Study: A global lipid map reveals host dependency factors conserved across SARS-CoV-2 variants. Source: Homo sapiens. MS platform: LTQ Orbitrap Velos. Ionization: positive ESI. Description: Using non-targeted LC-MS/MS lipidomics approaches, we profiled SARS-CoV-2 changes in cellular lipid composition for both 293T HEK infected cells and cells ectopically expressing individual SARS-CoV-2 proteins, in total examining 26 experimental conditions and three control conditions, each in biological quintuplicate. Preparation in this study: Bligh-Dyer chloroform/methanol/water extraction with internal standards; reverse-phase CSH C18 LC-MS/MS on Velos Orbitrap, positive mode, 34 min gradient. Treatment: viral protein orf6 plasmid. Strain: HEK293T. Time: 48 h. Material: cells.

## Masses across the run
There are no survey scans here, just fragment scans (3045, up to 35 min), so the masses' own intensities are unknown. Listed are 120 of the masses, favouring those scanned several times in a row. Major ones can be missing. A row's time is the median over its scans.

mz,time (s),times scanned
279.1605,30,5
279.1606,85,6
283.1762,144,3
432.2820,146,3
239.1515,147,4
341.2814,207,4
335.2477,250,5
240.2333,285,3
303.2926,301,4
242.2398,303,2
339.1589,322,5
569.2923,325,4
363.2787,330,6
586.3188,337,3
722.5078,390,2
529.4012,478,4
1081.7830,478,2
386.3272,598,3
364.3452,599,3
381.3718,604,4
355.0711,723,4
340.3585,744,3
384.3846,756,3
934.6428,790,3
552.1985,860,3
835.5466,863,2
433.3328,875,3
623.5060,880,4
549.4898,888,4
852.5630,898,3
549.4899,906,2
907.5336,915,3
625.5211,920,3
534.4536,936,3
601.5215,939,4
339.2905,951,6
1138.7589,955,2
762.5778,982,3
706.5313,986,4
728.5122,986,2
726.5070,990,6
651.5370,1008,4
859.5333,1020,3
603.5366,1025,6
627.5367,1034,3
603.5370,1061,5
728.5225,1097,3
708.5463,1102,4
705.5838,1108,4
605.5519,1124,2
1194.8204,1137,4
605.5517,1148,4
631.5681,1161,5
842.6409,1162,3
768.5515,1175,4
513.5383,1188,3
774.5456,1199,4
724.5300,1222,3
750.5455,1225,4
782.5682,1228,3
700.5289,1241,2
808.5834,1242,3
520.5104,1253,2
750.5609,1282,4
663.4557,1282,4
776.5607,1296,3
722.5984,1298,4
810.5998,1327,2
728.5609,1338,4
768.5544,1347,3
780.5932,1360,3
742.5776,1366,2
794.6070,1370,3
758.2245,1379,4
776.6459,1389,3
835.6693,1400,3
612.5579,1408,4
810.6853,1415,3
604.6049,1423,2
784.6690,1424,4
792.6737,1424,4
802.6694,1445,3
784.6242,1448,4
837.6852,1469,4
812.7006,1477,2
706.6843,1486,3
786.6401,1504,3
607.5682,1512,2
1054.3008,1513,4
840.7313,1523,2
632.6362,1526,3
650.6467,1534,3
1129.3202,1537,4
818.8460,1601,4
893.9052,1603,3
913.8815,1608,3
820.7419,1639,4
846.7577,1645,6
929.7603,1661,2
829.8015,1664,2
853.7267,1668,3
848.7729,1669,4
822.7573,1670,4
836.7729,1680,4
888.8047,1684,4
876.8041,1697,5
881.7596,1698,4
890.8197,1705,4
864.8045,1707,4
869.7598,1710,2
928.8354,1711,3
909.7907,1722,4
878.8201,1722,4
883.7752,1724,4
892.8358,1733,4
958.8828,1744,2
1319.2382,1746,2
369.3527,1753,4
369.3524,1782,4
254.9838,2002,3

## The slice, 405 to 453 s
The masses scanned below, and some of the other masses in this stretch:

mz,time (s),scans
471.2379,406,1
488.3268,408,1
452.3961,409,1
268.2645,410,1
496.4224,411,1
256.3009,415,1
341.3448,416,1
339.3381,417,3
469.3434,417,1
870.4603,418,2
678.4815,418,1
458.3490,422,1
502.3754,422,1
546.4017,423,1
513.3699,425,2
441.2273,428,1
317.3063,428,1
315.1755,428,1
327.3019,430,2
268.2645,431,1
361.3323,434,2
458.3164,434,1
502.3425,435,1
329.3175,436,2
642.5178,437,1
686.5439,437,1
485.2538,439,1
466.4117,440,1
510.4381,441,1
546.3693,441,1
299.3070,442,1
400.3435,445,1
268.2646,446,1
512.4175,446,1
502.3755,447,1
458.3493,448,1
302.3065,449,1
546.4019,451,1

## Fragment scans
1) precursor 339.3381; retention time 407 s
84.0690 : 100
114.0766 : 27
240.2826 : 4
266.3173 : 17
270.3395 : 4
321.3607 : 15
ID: Ion formula C21H43N2O+; adduct and structure open. This scan alone may not settle the call.

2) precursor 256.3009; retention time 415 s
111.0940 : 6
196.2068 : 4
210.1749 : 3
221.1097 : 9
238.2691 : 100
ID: Ion formula probably C17H38N+. Some main peaks are unassigned, so the spectrum may be mixed.

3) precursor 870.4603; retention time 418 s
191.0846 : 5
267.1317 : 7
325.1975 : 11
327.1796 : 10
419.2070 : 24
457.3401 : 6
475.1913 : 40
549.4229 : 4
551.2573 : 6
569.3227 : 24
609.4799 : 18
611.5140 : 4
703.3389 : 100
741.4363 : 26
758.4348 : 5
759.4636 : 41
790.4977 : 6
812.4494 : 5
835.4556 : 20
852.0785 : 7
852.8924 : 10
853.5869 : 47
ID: Ion formula probably C54H64NO9+. This scan alone may not settle the call. Some main peaks are unassigned, so the spectrum may be mixed.

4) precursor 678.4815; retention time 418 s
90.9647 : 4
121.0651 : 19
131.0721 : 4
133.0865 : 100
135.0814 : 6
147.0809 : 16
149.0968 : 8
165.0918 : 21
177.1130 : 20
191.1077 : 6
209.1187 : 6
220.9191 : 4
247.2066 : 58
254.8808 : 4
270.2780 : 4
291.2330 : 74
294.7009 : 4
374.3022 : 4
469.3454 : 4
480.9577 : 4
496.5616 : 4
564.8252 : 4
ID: Peaks explained: 291.2330 C19H31O2+, 133.0865 C6H13O3+. [M+NH4]+ of C35H64O11; a weak lead is CCCCCCCCCc1ccc(OCCOCCOCCOCCOCCOCCOCCOCCOCCOCCO)cc1 or something close to it. Likely class: Phenol ethers.
Structure candidates for C35H64O11 [M+NH4]+, most likely first: CCCCCCCCCc1ccc(OCCOCCOCCOCCOCCOCCOCCOCCOCCOCCO)cc1 34%; CC(C)CC(C)CC(C)c1ccc(OCCOCCOCCOCCOCCOCCOCCOCCOCCOCCO)cc1 6%; CCC(C)CCC(CC)c1ccc(OCCOCCOCCOCCOCCOCCOCCOCCOCCOCCO)cc1 6%; CCCCCCC(C)(C)c1ccc(OCCOCCOCCOCCOCCOCCOCCOCCOCCOCCO)cc1 4%; CC(C)CCCCCCc1ccc(OCCOCCOCCOCCOCCOCCOCCOCCOCCOCCO)cc1 3%; something else 47%

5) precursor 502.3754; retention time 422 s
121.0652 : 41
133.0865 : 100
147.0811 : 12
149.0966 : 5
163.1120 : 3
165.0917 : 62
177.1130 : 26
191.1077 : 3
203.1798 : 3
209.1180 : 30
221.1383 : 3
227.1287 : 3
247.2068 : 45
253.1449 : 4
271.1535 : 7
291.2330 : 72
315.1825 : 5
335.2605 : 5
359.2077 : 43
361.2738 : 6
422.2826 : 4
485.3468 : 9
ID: [M+NH4]+ of C27H48O7; a weak lead is CCCCCCCCCc1ccc(OCCOCCOCCOCCOCCOCCO)cc1 or something close to it. Likely class: Benzene and substituted derivatives.
Structure candidates for C27H48O7 [M+NH4]+, most likely first: CCCCCCCCCc1ccc(OCCOCCOCCOCCOCCOCCO)cc1 37%; CCCCCCC(C)(C)c1ccc(OCCOCCOCCOCCOCCOCCO)cc1 29%; CCC(C)CCC(CC)c1ccc(OCCOCCOCCOCCOCCOCCO)cc1 4%; something else 30%

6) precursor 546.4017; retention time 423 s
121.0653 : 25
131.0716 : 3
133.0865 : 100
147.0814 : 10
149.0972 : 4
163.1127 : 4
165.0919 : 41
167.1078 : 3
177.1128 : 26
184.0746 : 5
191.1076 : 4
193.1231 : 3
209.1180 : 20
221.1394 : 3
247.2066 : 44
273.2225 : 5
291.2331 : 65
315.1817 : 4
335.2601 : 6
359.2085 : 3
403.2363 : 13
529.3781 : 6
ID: [M+NH4]+ of C29H52O8; a weak lead is CCCCCCCCCc1ccc(OCCOCCOCCOCCOCCOCCOCCO)cc1 or something close to it.
Structure candidates for C29H52O8 [M+NH4]+, most likely first: CCCCCCCCCc1ccc(OCCOCCOCCOCCOCCOCCOCCO)cc1 21%; CCCCCCC(C)(C)c1ccc(OCCOCCOCCOCCOCCOCCOCCO)cc1 17%; something else 62%

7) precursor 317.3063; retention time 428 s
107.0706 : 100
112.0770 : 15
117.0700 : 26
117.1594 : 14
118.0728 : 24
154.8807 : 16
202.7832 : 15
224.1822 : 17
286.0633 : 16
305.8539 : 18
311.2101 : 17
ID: Ion formula probably C19H41O3+. This scan alone may not settle the call.

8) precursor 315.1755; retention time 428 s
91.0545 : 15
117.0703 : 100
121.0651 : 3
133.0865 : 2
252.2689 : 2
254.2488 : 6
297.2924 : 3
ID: Formula candidates: C23H23O+ 0.89. If C23H23O+: assigned ions: 117.0703 C9H9+, 91.0545 C7H7+. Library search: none.

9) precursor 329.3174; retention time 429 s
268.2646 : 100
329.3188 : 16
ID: Ion formula C19H41N2O2+; adduct and structure open. This scan alone may not settle the call.
Structure candidates for C19H40N2O2 [M+H]+, most likely first: N,N-dimethyl-3-(tetradecanoylamino)propan-1-amine oxide, CCCCCCCCCCCCCC(=O)NCCC[N+](C)(C)[O-] 25%; N-[2-(2-hydroxyethylamino)ethyl]pentadecanamide, CCCCCCCCCCCCCCC(=O)NCCNCCO 3%; something else 72%

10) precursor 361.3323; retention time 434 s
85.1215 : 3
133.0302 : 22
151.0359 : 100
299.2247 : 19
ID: Ion formula C21H45O4+; adduct and structure open. This scan alone may not settle the call. Some main peaks are unassigned, so the spectrum may be mixed.

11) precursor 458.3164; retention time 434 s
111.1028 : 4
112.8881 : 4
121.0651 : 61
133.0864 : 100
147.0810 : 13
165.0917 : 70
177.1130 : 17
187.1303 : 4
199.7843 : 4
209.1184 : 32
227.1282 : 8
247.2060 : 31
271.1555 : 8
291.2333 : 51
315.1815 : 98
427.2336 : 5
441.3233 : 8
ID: Small ions: 165.0917 C10H13O2+, 133.0864 C6H13O3+, 121.0651 C8H9O+. No formula scored well. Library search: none.

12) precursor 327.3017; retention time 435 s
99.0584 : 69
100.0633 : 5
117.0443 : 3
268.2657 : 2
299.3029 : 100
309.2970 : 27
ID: Ion formula probably C19H39N2O2+. This scan alone may not settle the call.

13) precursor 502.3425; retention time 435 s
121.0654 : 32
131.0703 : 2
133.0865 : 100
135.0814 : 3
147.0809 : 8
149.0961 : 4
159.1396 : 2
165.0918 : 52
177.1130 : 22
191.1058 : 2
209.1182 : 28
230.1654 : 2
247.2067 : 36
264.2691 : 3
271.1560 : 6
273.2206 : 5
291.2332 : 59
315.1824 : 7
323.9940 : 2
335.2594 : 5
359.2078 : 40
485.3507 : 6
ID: Small ions: 165.0918 C10H13O2+, 133.0865 C6H13O3+, 121.0654 C8H9O+. No formula scored well. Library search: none.

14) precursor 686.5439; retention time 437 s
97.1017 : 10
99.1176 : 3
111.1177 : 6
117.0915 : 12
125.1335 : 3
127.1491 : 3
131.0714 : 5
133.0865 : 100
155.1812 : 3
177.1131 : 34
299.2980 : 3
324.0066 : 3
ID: Assigned product ions: 177.1131 C8H17O4+, 133.0865 C6H13O3+, 131.0714 C6H11O3+, 117.0915 C6H13O2+, 111.1177 C8H15+, 97.1017 C7H13+. [M+NH4]+ of C35H72O11; a weak lead is CCCCCCCCCCCCCCCOCCOCCOCCOCCOCCOCCOCCOCCOCCOCCO or something close to it. Likely class: Organooxygen compounds.
Structure candidates for C35H72O11 [M+NH4]+, most likely first: CCCCCCCCCCCCCCCOCCOCCOCCOCCOCCOCCOCCOCCOCCOCCO 31%; something else 69%

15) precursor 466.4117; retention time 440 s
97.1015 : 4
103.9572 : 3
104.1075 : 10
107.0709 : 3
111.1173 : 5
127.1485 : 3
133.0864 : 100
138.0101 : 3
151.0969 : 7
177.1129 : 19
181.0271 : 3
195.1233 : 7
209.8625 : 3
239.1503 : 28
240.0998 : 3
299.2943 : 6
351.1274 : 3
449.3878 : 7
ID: [M+NH4]+ of C25H52O6; a weak lead is CCCCCCCCCCCCCCCOCCOCCOCCOCCOCCO or something close to it.

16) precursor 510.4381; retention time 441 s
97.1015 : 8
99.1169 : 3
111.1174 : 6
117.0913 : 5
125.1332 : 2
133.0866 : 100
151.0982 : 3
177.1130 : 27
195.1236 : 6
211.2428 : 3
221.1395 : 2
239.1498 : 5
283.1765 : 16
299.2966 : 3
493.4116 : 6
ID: Fragment formulas: 283.1765 C12H27O7+, 195.1236 C8H19O5+, 97.1015 C7H13+. [M+NH4]+ of C27H56O7; a weak lead is CCCCCCCCCCCCCCCOCCOCCOCCOCCOCCOCCO or something close to it.
Structure candidates for C27H56O7 [M+NH4]+, most likely first: CCCCCCCCCCCCCCCOCCOCCOCCOCCOCCOCCO 27%; something else 73%

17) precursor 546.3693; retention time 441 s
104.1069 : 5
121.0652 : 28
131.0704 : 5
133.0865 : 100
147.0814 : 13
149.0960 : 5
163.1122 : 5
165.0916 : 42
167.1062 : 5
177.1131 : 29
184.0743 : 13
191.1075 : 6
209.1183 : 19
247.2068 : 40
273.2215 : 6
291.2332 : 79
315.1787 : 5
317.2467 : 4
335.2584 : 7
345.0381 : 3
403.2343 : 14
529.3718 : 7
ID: Small ions: 165.0916 C10H13O2+, 133.0865 C6H13O3+, 121.0652 C8H9O+. No formula scored well. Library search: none.

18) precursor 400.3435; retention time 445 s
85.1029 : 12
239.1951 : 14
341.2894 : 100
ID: Ion formula C23H46NO4+; adduct and structure open. This scan alone may not settle the call.

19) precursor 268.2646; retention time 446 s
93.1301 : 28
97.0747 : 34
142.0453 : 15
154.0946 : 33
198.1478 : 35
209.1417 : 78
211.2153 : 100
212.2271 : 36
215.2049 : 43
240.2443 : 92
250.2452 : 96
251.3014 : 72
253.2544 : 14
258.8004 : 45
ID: Ion formula probably C17H34NO+. This scan alone may not settle the call. Some main peaks are unassigned, so the spectrum may be mixed.

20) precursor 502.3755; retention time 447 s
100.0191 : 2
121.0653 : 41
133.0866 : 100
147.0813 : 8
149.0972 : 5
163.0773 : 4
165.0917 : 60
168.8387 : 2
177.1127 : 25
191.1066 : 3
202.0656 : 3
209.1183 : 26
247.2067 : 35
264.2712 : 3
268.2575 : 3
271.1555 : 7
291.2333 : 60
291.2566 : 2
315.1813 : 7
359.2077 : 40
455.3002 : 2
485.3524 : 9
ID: [M+NH4]+ of C27H48O7; a weak lead is CCCCCCCCCc1ccc(OCCOCCOCCOCCOCCOCCO)cc1 or something close to it. Likely class: Benzene and substituted derivatives.
Structure candidates for C27H48O7 [M+NH4]+, most likely first: CCCCCCCCCc1ccc(OCCOCCOCCOCCOCCOCCO)cc1 37%; CCCCCCC(C)(C)c1ccc(OCCOCCOCCOCCOCCOCCO)cc1 29%; CCC(C)CCC(CC)c1ccc(OCCOCCOCCOCCOCCOCCO)cc1 4%; something else 30%

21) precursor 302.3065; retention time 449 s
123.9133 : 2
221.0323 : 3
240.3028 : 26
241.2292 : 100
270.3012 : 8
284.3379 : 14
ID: Ion formula probably C18H40NO2+. Some main peaks are unassigned, so the spectrum may be mixed.

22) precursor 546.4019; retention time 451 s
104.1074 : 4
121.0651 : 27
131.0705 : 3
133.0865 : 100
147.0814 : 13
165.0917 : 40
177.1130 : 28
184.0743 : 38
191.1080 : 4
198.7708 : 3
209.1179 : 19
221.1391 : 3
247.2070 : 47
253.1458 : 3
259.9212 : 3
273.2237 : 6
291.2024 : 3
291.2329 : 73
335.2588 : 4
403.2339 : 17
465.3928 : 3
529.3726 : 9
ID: Small ions: 165.0917 C10H13O2+, 133.0865 C6H13O3+, 121.0651 C8H9O+. No formula scored well. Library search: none.

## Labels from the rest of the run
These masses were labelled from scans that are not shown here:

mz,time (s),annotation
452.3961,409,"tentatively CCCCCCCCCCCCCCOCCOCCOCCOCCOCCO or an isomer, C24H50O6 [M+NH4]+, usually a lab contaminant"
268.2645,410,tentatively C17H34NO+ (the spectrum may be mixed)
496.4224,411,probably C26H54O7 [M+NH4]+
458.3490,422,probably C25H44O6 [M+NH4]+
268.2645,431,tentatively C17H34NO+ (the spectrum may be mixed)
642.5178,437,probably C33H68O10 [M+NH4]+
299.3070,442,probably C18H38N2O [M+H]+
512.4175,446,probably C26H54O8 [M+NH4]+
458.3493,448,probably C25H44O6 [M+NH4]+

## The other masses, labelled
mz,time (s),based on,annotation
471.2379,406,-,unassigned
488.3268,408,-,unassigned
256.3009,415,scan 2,tentatively C17H38N+ (the spectrum may be mixed)
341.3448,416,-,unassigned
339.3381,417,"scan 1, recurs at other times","probably C21H43N2O+ (perhaps background, or a peak's tail)"
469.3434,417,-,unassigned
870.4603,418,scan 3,tentatively C54H64NO9+ (the spectrum may be mixed)
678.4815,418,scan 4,"tentatively CCCCCCCCCc1ccc(OCCOCCOCCOCCOCCOCCOCCOCCOCCOCCO)cc1 or an isomer, C35H64O11 [M+NH4]+, usually a lab contaminant"
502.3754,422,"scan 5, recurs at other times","tentatively CCCCCCCCCc1ccc(OCCOCCOCCOCCOCCOCCO)cc1 or an isomer, C27H48O7 [M+NH4]+, usually a lab contaminant (perhaps background, or a peak's tail)"
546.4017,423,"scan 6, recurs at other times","tentatively CCCCCCCCCc1ccc(OCCOCCOCCOCCOCCOCCOCCO)cc1 or an isomer, C29H52O8 [M+NH4]+, usually a lab contaminant (perhaps background, or a peak's tail)"
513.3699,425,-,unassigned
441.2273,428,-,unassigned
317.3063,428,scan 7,tentatively C19H41O3+
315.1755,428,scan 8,unassigned
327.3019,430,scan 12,tentatively C19H39N2O2+
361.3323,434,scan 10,probably C21H45O4+ (the spectrum may be mixed)
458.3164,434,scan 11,unassigned
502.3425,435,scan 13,unassigned
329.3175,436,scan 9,probably C19H41N2O2+
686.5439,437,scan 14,"tentatively CCCCCCCCCCCCCCCOCCOCCOCCOCCOCCOCCOCCOCCOCCOCCO or an isomer, C35H72O11 [M+NH4]+, usually a lab contaminant"
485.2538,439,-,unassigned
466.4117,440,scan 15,"tentatively CCCCCCCCCCCCCCCOCCOCCOCCOCCOCCO or an isomer, C25H52O6 [M+NH4]+, usually a lab contaminant"
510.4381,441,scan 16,"tentatively CCCCCCCCCCCCCCCOCCOCCOCCOCCOCCOCCO or an isomer, C27H56O7 [M+NH4]+, usually a lab contaminant"
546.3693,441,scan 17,unassigned
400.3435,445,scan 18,probably C23H46NO4+
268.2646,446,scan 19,tentatively C17H34NO+ (the spectrum may be mixed)
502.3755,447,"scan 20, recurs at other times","tentatively CCCCCCCCCc1ccc(OCCOCCOCCOCCOCCOCCO)cc1 or an isomer, C27H48O7 [M+NH4]+, usually a lab contaminant (perhaps background, or a peak's tail)"
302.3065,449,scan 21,tentatively C18H40NO2+ (the spectrum may be mixed)
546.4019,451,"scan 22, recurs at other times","unassigned (perhaps background, or a peak's tail)"